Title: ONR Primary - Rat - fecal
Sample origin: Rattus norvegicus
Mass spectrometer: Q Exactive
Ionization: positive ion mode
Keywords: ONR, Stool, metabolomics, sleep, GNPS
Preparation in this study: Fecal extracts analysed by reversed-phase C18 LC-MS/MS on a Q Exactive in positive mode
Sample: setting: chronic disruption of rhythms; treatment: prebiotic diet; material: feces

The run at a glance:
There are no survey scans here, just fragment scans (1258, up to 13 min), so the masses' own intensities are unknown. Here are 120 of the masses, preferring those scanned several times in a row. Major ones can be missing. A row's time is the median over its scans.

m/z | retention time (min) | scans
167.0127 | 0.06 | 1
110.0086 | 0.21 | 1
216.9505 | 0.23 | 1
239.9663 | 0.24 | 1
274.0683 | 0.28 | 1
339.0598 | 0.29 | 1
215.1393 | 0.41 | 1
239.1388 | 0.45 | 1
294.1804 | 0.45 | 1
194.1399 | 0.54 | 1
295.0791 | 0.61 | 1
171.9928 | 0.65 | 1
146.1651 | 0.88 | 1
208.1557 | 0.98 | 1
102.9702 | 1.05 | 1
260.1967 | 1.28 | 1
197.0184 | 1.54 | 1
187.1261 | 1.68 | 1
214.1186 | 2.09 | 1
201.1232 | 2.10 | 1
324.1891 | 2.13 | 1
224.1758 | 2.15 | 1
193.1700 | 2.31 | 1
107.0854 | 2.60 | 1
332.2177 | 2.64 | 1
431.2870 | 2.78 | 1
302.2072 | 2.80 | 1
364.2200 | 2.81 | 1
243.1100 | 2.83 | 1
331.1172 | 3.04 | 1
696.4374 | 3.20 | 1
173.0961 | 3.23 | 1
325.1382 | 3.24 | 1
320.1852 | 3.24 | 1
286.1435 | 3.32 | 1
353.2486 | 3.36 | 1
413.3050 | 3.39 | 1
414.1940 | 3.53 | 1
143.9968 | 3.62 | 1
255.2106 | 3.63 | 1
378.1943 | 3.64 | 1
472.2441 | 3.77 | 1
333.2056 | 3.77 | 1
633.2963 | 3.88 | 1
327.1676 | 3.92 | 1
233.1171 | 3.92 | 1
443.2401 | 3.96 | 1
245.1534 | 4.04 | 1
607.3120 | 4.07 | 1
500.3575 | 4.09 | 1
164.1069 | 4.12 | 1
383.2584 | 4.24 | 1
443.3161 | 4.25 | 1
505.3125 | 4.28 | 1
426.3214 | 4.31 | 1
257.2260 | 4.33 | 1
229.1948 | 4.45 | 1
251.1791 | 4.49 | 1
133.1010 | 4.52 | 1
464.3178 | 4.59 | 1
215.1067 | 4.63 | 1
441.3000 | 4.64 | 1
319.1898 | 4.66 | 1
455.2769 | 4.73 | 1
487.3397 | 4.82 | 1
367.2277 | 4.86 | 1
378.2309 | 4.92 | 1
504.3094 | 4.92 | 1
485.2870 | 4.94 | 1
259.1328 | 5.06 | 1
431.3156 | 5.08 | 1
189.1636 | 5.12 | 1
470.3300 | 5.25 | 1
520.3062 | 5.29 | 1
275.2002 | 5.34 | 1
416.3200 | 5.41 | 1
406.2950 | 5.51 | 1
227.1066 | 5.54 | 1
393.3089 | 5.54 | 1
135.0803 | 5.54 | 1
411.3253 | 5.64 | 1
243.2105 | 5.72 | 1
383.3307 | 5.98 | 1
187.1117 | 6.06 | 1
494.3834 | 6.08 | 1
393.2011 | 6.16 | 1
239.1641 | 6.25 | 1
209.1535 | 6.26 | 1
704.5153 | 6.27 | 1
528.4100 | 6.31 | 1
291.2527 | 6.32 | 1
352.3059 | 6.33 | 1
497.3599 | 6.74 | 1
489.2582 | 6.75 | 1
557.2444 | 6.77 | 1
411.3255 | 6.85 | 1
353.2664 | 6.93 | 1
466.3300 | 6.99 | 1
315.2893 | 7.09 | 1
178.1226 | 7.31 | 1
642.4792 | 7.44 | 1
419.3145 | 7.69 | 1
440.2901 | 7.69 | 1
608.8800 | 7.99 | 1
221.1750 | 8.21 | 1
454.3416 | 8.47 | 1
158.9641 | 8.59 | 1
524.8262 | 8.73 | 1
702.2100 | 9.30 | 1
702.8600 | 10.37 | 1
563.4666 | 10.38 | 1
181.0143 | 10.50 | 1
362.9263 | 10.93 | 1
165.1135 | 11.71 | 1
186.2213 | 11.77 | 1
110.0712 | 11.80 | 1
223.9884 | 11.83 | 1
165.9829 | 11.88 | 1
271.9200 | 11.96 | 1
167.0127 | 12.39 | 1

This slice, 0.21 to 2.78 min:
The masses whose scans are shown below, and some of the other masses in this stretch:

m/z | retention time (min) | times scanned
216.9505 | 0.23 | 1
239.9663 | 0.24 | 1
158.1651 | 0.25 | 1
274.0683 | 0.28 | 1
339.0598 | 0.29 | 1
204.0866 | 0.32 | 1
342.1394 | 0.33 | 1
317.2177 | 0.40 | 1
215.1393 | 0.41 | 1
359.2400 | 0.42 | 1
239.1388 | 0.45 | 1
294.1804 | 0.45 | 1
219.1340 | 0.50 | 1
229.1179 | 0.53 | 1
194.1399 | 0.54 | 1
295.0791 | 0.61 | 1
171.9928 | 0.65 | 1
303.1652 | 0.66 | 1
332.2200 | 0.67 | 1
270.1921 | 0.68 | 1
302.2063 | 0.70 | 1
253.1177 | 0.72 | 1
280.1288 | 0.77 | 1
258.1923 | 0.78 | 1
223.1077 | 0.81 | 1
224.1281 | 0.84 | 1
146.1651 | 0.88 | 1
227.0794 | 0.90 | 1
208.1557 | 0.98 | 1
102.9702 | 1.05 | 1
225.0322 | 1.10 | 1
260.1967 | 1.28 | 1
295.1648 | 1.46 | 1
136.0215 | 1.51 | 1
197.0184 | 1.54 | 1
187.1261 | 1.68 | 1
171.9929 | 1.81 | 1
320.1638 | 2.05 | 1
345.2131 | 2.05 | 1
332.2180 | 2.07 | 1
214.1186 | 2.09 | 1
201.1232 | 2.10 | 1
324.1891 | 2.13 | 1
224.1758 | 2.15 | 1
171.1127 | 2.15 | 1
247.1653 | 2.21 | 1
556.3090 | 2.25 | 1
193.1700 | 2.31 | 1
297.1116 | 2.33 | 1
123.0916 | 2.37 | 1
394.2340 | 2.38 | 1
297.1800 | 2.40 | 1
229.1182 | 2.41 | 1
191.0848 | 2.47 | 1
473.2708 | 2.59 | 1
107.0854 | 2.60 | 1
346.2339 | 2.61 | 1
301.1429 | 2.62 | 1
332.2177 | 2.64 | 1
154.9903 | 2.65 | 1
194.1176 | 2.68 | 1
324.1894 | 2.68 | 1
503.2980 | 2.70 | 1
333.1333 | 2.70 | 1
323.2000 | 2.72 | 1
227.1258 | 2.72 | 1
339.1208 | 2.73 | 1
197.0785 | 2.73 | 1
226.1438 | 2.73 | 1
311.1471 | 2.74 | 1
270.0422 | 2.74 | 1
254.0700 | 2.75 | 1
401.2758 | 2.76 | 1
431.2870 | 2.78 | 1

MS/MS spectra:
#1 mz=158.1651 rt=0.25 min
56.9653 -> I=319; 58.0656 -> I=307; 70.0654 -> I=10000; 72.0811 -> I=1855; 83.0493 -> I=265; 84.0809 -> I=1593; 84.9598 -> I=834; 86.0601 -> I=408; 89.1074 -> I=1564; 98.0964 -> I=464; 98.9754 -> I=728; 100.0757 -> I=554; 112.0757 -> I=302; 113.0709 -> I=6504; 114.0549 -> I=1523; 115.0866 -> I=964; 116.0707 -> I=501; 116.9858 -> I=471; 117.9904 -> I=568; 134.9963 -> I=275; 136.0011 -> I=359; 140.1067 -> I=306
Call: Fragment formulas: 84.0809 C5H10N+, 72.0811 C4H10N+, 70.0654 C4H8N+. C8H20N3+; most likely C8H19N3 as [M+H]+. No structure assigned. Confidence 0.90.
Ranked candidates for C8H19N3 [M+H]+: NCC=CCNCCCCN (in silico) (12%) | CNCCCNCC=CCN (in silico) (3%) | other (85%)

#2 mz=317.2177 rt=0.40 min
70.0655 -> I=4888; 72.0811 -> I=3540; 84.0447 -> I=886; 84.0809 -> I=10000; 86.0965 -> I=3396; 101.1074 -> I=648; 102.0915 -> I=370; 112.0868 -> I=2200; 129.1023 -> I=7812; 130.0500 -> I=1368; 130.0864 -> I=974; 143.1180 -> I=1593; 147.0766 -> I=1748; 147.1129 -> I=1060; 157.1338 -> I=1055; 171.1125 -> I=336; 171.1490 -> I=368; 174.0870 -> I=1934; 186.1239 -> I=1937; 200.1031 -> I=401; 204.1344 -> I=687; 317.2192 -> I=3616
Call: C14H29N4O4+; most likely C14H28N4O4 as [M+H]+. No structure assigned. Confidence 0.97.
Ranked candidates for C14H28N4O4 [M+H]+: leucylglycyllysine, CC(C)CC(N)C(=O)NCC(=O)NC(CCCCN)C(=O)O (15%) | isoleucylglycyllysine, CCC(C)C(N)C(=O)NCC(=O)NC(CCCCN)C(=O)O (6%) | other (79%)

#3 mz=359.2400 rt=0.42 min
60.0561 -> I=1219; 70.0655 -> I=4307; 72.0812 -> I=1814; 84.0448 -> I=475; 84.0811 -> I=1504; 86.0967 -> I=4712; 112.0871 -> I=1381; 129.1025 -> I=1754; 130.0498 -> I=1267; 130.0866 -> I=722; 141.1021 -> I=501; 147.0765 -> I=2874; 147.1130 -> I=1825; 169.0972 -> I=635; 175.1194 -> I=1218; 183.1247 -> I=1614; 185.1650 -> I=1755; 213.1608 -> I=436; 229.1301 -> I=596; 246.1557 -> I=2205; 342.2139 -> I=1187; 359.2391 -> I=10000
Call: Fragments: 246.1557 C9H20N5O3+, 147.1130 C6H15N2O2+, 147.0765 C5H11N2O3+, 86.0967 C5H12N+, 72.0812 C4H10N+, 70.0655 C4H8N+. C15H31N6O4+; most likely C15H30N6O4 as [M+H]+. No structure assigned. Confidence 0.99.

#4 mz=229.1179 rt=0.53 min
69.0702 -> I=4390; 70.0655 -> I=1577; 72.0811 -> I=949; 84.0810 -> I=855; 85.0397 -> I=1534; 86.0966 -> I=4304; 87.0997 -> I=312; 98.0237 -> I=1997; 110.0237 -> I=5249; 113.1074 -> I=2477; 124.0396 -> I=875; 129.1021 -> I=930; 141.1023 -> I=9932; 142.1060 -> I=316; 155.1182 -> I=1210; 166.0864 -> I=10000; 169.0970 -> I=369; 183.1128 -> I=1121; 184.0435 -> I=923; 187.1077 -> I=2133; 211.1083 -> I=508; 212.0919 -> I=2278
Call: Peaks explained: 166.0864 C9H12NO2+, 141.1023 C7H13N2O+, 110.0237 C5H4NO2+, 69.0702 C5H9+. The ion is C10H17N2O4+. Confidence 1.00. Class: Carboxylic acids and derivatives.

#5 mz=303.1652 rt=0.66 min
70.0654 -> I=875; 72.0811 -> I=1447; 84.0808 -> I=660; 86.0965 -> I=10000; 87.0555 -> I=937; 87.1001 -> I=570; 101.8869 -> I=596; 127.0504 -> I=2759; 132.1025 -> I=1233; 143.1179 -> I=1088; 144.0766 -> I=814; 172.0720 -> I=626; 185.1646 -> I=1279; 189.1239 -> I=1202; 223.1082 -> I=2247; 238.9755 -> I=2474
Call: Fragments: 127.0504 C5H7N2O2+, 86.0965 C5H12N+. C12H23N4O5+; most likely C12H22N4O5 as [M+H]+. No structure assigned. Confidence 0.97.

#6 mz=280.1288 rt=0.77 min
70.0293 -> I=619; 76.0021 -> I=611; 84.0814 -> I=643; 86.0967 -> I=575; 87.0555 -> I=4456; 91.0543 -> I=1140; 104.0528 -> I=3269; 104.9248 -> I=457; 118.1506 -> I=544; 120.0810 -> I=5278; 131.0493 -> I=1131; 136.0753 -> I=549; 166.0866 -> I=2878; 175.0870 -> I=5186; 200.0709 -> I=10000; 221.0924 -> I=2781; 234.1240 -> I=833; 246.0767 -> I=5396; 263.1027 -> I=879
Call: C13H17N3O4, [M+H]+: asparaginyl-phenylalanine or an isomer (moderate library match). NC(=O)CC(N)C(=O)NC(Cc1ccccc1)C(=O)O

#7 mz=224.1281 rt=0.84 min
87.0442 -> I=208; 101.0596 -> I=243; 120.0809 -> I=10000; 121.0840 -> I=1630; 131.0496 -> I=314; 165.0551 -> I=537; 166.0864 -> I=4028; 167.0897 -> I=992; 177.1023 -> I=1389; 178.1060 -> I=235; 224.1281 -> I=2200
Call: Fragments: 166.0864 C9H12NO2+, 120.0809 C8H10N+. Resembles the [M+H]+ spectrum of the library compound (CCC(=O)NC(Cc1ccccc1)C(=O)O, m/z 222.1125); the precursor differs by +H2. 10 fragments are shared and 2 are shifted. Formula C12H17NO3, [M+H]+. The scaffold is a hypothesis.

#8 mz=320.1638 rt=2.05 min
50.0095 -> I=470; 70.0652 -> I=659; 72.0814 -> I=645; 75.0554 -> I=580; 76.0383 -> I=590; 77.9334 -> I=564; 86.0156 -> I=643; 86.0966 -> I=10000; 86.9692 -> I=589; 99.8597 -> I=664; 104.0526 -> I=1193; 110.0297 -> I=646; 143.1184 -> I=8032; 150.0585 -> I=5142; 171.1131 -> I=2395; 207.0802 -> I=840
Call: Peaks explained: 171.1131 C8H15N2O2+, 150.0585 C5H12NO2S+, 143.1184 C7H15N2O+, 86.0966 C5H12N+. C13H26N3O4S+; most likely C13H25N3O4S as [M+H]+. No structure assigned. Confidence 0.95.
Ranked candidates for C13H25N3O4S [M+H]+: Gly-Ile-Met, CCC(C)C(NC(=O)CN)C(=O)NC(CCSC)C(=O)O (17%) | other (83%)

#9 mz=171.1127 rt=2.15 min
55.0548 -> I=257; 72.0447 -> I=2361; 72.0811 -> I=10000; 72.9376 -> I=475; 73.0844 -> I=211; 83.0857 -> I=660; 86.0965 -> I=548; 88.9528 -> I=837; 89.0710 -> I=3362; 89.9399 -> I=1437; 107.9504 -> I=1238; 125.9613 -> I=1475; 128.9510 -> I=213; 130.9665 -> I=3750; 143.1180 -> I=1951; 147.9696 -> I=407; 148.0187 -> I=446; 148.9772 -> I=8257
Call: Fragment formulas: 89.0710 C3H9N2O+, 72.0811 C4H10N+, 72.0447 C3H6NO+. The ion is C8H15N2O2+. Confidence 1.00.
Ranked candidates for C8H14N2O2 [M+H]+: 2-methyl-5-propan-2-yl-2,5-dihydropyrazine-3,6-diol, CC1N=C(O)C(C(C)C)N=C1O (9%) | 3-(2-methylpropyl)piperazine-2,5-dione, CC(C)CC1NC(=O)CNC1=O (4%) | other (87%)

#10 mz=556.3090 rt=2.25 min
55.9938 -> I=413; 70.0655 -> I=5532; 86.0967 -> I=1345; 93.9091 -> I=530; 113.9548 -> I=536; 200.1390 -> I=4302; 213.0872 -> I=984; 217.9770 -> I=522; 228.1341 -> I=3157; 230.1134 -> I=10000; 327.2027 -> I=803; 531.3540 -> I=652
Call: Assigned product ions: 230.1134 C9H16N3O4+, 228.1341 C10H18N3O3+, 213.0872 C9H13N2O4+, 200.1390 C9H18N3O2+, 86.0967 C5H12N+, 70.0655 C4H8N+. C24H42N7O8+; most likely C24H41N7O8 as [M+H]+. No structure assigned. Confidence 0.93.
Ranked candidates for C24H41N7O8 [M+H]+: CCC(C)C(NC(=O)C(N)CC(N)=O)C(=O)NC(C(=O)N1CCCC1C(=O)NC(CC(N)=O)C(=O)O)C(C)C (in silico) (12%) | CC(C)CC(NC(=O)C(N)CC(N)=O)C(=O)NC(C(=O)N1CCCC1C(=O)NC(CC(N)=O)C(=O)O)C(C)C (in silico) (3%) | other (85%)

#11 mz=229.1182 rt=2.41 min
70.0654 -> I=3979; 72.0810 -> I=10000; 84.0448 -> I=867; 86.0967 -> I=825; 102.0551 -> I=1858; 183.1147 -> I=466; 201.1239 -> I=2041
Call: Assigned ions: 201.1239 C9H17N2O3+, 72.0810 C4H10N+, 70.0654 C4H8N+. Best ion formula, uncertain: C10H17N2O4+. Confidence 0.85.

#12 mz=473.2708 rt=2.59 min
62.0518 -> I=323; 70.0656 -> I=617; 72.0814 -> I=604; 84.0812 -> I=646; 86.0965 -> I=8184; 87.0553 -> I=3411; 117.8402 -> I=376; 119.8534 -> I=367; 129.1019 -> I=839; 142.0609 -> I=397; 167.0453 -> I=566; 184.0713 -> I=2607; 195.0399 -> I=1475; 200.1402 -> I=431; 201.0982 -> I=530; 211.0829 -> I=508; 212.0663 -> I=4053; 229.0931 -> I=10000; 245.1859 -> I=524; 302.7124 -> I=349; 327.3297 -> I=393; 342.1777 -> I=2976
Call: Fragments: 342.1777 C14H24N5O5+, 229.0931 C8H13N4O4+, 212.0663 C8H10N3O4+, 184.0713 C7H10N3O3+, 87.0553 C3H7N2O+, 86.0965 C5H12N+. C20H37N6O7+; most likely C20H36N6O7 as [M+H]+. No structure assigned. Confidence 0.99.

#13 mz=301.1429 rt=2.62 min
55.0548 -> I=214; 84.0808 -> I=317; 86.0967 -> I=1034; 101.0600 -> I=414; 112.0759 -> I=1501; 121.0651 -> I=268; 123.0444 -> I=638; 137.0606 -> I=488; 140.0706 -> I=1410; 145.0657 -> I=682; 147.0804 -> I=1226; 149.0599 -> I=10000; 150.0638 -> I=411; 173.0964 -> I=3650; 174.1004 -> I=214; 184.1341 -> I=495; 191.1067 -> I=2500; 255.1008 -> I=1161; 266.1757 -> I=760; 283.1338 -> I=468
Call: Mass differences fit C2H6O to 255.1008. By mass alone: 140.0706 C7H10NO2+, 123.0444 C7H7O2+, 112.0759 C6H10NO+, 86.0967 C5H12N+. No confident formula. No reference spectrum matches.

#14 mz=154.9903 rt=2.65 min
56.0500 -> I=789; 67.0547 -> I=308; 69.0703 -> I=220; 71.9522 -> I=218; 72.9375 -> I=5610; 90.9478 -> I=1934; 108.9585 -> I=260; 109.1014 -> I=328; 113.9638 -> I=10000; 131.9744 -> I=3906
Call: Reads as inorganic or metal-containing ion. Confidence 0.80.

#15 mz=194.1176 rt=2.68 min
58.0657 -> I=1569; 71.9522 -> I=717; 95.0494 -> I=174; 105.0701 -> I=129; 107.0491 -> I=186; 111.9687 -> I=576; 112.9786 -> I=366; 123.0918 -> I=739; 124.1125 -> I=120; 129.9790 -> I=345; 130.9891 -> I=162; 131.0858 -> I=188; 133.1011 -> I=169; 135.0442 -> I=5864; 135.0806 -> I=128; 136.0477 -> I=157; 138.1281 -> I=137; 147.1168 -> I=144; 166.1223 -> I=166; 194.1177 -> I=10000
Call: Mass differences fit C3H9N to 135.0442. Fragments: 135.0442 C8H7O2+, 58.0657 C3H8N+. Tentatively (4-carboxyphenyl)methyl-trimethylazanium, C[N+](C)(C)Cc1ccc(C(=O)O)cc1 or a related isomer (C11H16NO2, [M]+). Confidence 0.51.
Ranked candidates for C11H16NO2 [M]+: (4-carboxyphenyl)methyl-trimethylazanium, C[N+](C)(C)Cc1ccc(C(=O)O)cc1 (29%) | (3-carboxyphenyl)methyl-trimethylazanium, C[N+](C)(C)Cc1cccc(C(=O)O)c1 (3%) | other (68%)

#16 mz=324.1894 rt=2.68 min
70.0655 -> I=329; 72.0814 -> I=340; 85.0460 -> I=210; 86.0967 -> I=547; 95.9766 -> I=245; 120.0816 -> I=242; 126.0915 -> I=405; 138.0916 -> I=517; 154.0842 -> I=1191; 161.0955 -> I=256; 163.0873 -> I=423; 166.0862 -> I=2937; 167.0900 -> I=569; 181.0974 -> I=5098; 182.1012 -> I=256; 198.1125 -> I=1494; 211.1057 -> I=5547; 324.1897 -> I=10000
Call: Best ion formula, uncertain: C14H27N3NaO4+. This scan alone may not settle the call. Confidence 0.72.
Ranked candidates for C14H27N3O4 [M+Na]+: Ile-Ala-Val, CCC(C)C(N)C(=O)NC(C)C(=O)NC(C(=O)O)C(C)C (5%) | Ile-Val-Ala, CCC(C)C(N)C(=O)NC(C(=O)NC(C)C(=O)O)C(C)C (3%) | Ile-Leu-Gly, CCC(C)C(N)C(=O)NC(CC(C)C)C(=O)NCC(=O)O (3%) | other (89%)

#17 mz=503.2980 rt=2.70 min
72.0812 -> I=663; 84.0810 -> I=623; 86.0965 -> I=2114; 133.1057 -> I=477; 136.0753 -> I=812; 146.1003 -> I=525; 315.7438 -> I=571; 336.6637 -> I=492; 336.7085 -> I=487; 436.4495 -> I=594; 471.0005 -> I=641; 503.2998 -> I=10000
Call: By mass alone: 86.0965 C5H12N+, 84.0810 C5H10N+, 72.0812 C4H10N+. Often a marker: 86.0965 (leucine or isoleucine immonium), 84.0810 (lysine or pipecolate immonium); isomers are possible. No confident formula. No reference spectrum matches.

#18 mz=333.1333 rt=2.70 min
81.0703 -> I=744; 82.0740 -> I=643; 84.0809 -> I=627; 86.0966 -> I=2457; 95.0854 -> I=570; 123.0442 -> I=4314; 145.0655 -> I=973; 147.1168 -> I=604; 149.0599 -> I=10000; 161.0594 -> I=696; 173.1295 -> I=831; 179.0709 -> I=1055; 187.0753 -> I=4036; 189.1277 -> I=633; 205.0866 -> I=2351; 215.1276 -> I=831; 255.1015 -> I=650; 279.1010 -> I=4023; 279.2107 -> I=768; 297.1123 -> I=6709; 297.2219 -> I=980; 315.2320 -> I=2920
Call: Mass differences fit 2 H2O to 297.1123, 3 H2O to 279.1010, C6H10O4 to 187.0753. By mass alone: 147.1168 C11H15+, 123.0442 C7H7O2+, 86.0966 C5H12N+, 84.0809 C5H10N+, 81.0703 C6H9+. Often a marker: 86.0966 (leucine or isoleucine immonium); isomers are possible. No confident formula. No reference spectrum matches.

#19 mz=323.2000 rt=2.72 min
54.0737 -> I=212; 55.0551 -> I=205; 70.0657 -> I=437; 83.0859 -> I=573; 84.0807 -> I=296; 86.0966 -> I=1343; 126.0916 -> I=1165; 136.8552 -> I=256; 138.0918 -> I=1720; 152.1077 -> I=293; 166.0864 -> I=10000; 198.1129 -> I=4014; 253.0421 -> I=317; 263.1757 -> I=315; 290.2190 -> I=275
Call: By mass alone: 86.0966 C5H12N+, 83.0859 C6H11+. No confident formula. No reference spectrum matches.

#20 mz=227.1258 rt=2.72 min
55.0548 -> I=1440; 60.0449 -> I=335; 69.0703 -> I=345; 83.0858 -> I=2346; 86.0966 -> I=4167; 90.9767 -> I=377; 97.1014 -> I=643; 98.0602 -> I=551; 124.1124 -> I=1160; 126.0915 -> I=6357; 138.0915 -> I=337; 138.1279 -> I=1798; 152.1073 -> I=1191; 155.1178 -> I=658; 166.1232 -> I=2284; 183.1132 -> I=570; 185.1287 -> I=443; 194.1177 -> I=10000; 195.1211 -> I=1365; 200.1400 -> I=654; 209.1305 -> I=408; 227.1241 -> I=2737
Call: By mass alone: 152.1073 C9H14NO+, 124.1124 C8H14N+, 86.0966 C5H12N+, 83.0858 C6H11+, 55.0548 C4H7+. Often a marker: 86.0966 (leucine or isoleucine immonium); isomers are possible. No confident formula. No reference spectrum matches.

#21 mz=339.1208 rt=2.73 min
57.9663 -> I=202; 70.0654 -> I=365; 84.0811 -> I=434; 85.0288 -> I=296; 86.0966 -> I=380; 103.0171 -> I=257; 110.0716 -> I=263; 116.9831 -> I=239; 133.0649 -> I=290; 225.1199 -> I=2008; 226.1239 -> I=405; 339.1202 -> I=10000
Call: By mass alone: 110.0716 C5H8N3+, 86.0966 C5H12N+, 85.0288 C4H5O2+, 84.0811 C5H10N+, 70.0654 C4H8N+. Often a marker: 86.0966 (leucine or isoleucine immonium), 84.0811 (lysine or pipecolate immonium), 70.0654 (proline immonium); isomers are possible. No confident formula. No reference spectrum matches.

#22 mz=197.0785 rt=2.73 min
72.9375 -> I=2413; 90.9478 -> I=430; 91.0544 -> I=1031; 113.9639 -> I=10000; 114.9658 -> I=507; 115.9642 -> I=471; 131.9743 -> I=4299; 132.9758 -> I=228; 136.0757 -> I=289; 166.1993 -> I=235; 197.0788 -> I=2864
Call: Reads as inorganic or metal-containing ion. Confidence 0.80.

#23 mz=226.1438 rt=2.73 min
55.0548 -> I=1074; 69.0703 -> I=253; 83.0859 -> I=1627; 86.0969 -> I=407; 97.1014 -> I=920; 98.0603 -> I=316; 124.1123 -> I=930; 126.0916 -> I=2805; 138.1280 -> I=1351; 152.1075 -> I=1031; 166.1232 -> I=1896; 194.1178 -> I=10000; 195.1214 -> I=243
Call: Mass differences fit CH4O to 194.1178, C2H4O2 to 166.1232. Fragments: 194.1178 C11H16NO2+, 126.0916 C7H12NO+. C12H20NO3+; most likely C12H19NO3 as [M+H]+. No structure assigned. Confidence 0.88.

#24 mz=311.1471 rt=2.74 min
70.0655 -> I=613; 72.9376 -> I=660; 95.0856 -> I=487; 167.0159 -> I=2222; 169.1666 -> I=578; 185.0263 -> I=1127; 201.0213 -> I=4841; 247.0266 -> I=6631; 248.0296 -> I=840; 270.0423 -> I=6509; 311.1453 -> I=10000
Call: Best ion formula, uncertain: C14H24NaO6+. This scan alone may not settle the call. Much of the strong signal is not assigned to this ion.

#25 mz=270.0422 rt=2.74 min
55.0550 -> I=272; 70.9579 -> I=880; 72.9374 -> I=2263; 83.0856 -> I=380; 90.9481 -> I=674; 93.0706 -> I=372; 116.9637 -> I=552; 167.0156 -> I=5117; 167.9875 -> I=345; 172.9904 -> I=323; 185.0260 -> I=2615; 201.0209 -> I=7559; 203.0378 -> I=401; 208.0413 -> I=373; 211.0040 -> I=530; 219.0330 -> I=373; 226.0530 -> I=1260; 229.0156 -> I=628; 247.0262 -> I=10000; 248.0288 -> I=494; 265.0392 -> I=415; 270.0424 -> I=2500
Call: Reads as iron adduct ion (FeC10H16NO4+). Confidence 0.84.

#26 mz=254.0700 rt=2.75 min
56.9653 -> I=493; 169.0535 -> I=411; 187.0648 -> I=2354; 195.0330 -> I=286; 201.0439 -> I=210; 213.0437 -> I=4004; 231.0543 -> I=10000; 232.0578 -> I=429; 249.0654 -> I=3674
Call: Reads as metal adduct ion. Confidence 0.73.

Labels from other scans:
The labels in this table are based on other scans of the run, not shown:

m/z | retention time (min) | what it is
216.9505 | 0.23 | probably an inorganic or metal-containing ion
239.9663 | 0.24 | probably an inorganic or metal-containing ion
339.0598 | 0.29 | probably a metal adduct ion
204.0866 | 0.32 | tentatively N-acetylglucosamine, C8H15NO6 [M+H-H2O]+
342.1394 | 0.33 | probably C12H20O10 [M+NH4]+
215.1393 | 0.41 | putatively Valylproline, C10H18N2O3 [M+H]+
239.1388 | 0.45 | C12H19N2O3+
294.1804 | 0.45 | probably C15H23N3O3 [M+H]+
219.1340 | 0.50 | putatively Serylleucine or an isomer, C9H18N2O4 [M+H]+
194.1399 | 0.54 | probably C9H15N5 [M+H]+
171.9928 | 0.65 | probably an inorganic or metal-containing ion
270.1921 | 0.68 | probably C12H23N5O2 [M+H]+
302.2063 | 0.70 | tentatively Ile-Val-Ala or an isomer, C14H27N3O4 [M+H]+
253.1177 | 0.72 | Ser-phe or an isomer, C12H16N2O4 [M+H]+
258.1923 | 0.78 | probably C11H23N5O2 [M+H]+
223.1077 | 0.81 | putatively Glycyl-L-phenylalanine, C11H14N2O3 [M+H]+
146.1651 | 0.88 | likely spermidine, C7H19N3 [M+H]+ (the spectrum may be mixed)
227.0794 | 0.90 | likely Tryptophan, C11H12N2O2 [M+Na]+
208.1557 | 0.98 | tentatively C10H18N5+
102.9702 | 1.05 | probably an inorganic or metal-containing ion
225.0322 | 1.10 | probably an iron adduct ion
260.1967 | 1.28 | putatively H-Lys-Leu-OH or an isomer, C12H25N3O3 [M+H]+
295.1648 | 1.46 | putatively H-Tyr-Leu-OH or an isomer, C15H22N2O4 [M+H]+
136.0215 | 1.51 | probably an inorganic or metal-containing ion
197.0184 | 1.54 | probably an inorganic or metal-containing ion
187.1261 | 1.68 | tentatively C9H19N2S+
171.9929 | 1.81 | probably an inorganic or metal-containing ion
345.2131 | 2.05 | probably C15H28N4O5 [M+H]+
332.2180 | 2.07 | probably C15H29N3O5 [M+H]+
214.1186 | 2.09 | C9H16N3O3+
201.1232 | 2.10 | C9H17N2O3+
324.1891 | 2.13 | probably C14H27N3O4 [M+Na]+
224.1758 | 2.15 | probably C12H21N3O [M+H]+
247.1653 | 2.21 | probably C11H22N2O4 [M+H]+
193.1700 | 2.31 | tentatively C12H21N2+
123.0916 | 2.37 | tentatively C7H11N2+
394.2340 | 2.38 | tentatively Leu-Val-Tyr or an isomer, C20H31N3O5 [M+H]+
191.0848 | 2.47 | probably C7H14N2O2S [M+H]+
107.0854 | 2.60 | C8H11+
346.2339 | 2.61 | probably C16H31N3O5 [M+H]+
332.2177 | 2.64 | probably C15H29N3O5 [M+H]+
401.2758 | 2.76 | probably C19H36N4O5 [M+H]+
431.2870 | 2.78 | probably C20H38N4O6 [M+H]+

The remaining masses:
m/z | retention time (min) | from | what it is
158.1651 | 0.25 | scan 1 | probably C8H19N3 [M+H]+
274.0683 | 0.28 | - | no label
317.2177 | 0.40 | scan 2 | probably C14H28N4O4 [M+H]+
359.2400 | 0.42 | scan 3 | probably C15H30N6O4 [M+H]+
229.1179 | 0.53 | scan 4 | C10H17N2O4+
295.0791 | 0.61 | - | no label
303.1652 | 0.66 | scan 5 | probably C12H22N4O5 [M+H]+
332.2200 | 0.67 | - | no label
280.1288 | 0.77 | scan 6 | tentatively asparaginyl-phenylalanine or an isomer, C13H17N3O4 [M+H]+
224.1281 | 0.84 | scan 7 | probably C12H17NO3 [M+H]+
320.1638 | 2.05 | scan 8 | probably C13H25N3O4S [M+H]+
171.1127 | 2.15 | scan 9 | C8H15N2O2+
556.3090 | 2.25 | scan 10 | probably C24H41N7O8 [M+H]+
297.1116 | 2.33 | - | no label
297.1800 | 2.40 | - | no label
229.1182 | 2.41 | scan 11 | tentatively C10H17N2O4+
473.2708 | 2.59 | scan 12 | probably C20H36N6O7 [M+H]+
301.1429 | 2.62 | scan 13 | no label
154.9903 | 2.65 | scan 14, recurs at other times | probably an inorganic or metal-containing ion (perhaps background, or a peak's tail)
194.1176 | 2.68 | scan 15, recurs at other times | tentatively (4-carboxyphenyl)methyl-trimethylazanium or an isomer, C11H16NO2 [M]+, usually a lab contaminant (perhaps background, or a peak's tail)
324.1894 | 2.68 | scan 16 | tentatively C14H27N3NaO4+
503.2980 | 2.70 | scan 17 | no label
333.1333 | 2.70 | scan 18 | no label
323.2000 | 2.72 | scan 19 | no label
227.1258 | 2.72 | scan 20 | no label
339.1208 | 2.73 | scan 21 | no label
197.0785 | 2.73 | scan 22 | probably an inorganic or metal-containing ion
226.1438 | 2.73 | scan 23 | probably C12H19NO3 [M+H]+
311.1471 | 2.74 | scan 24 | tentatively C14H24NaO6+ (the spectrum may be mixed)
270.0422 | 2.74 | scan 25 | probably an iron adduct ion
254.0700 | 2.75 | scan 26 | probably a metal adduct ion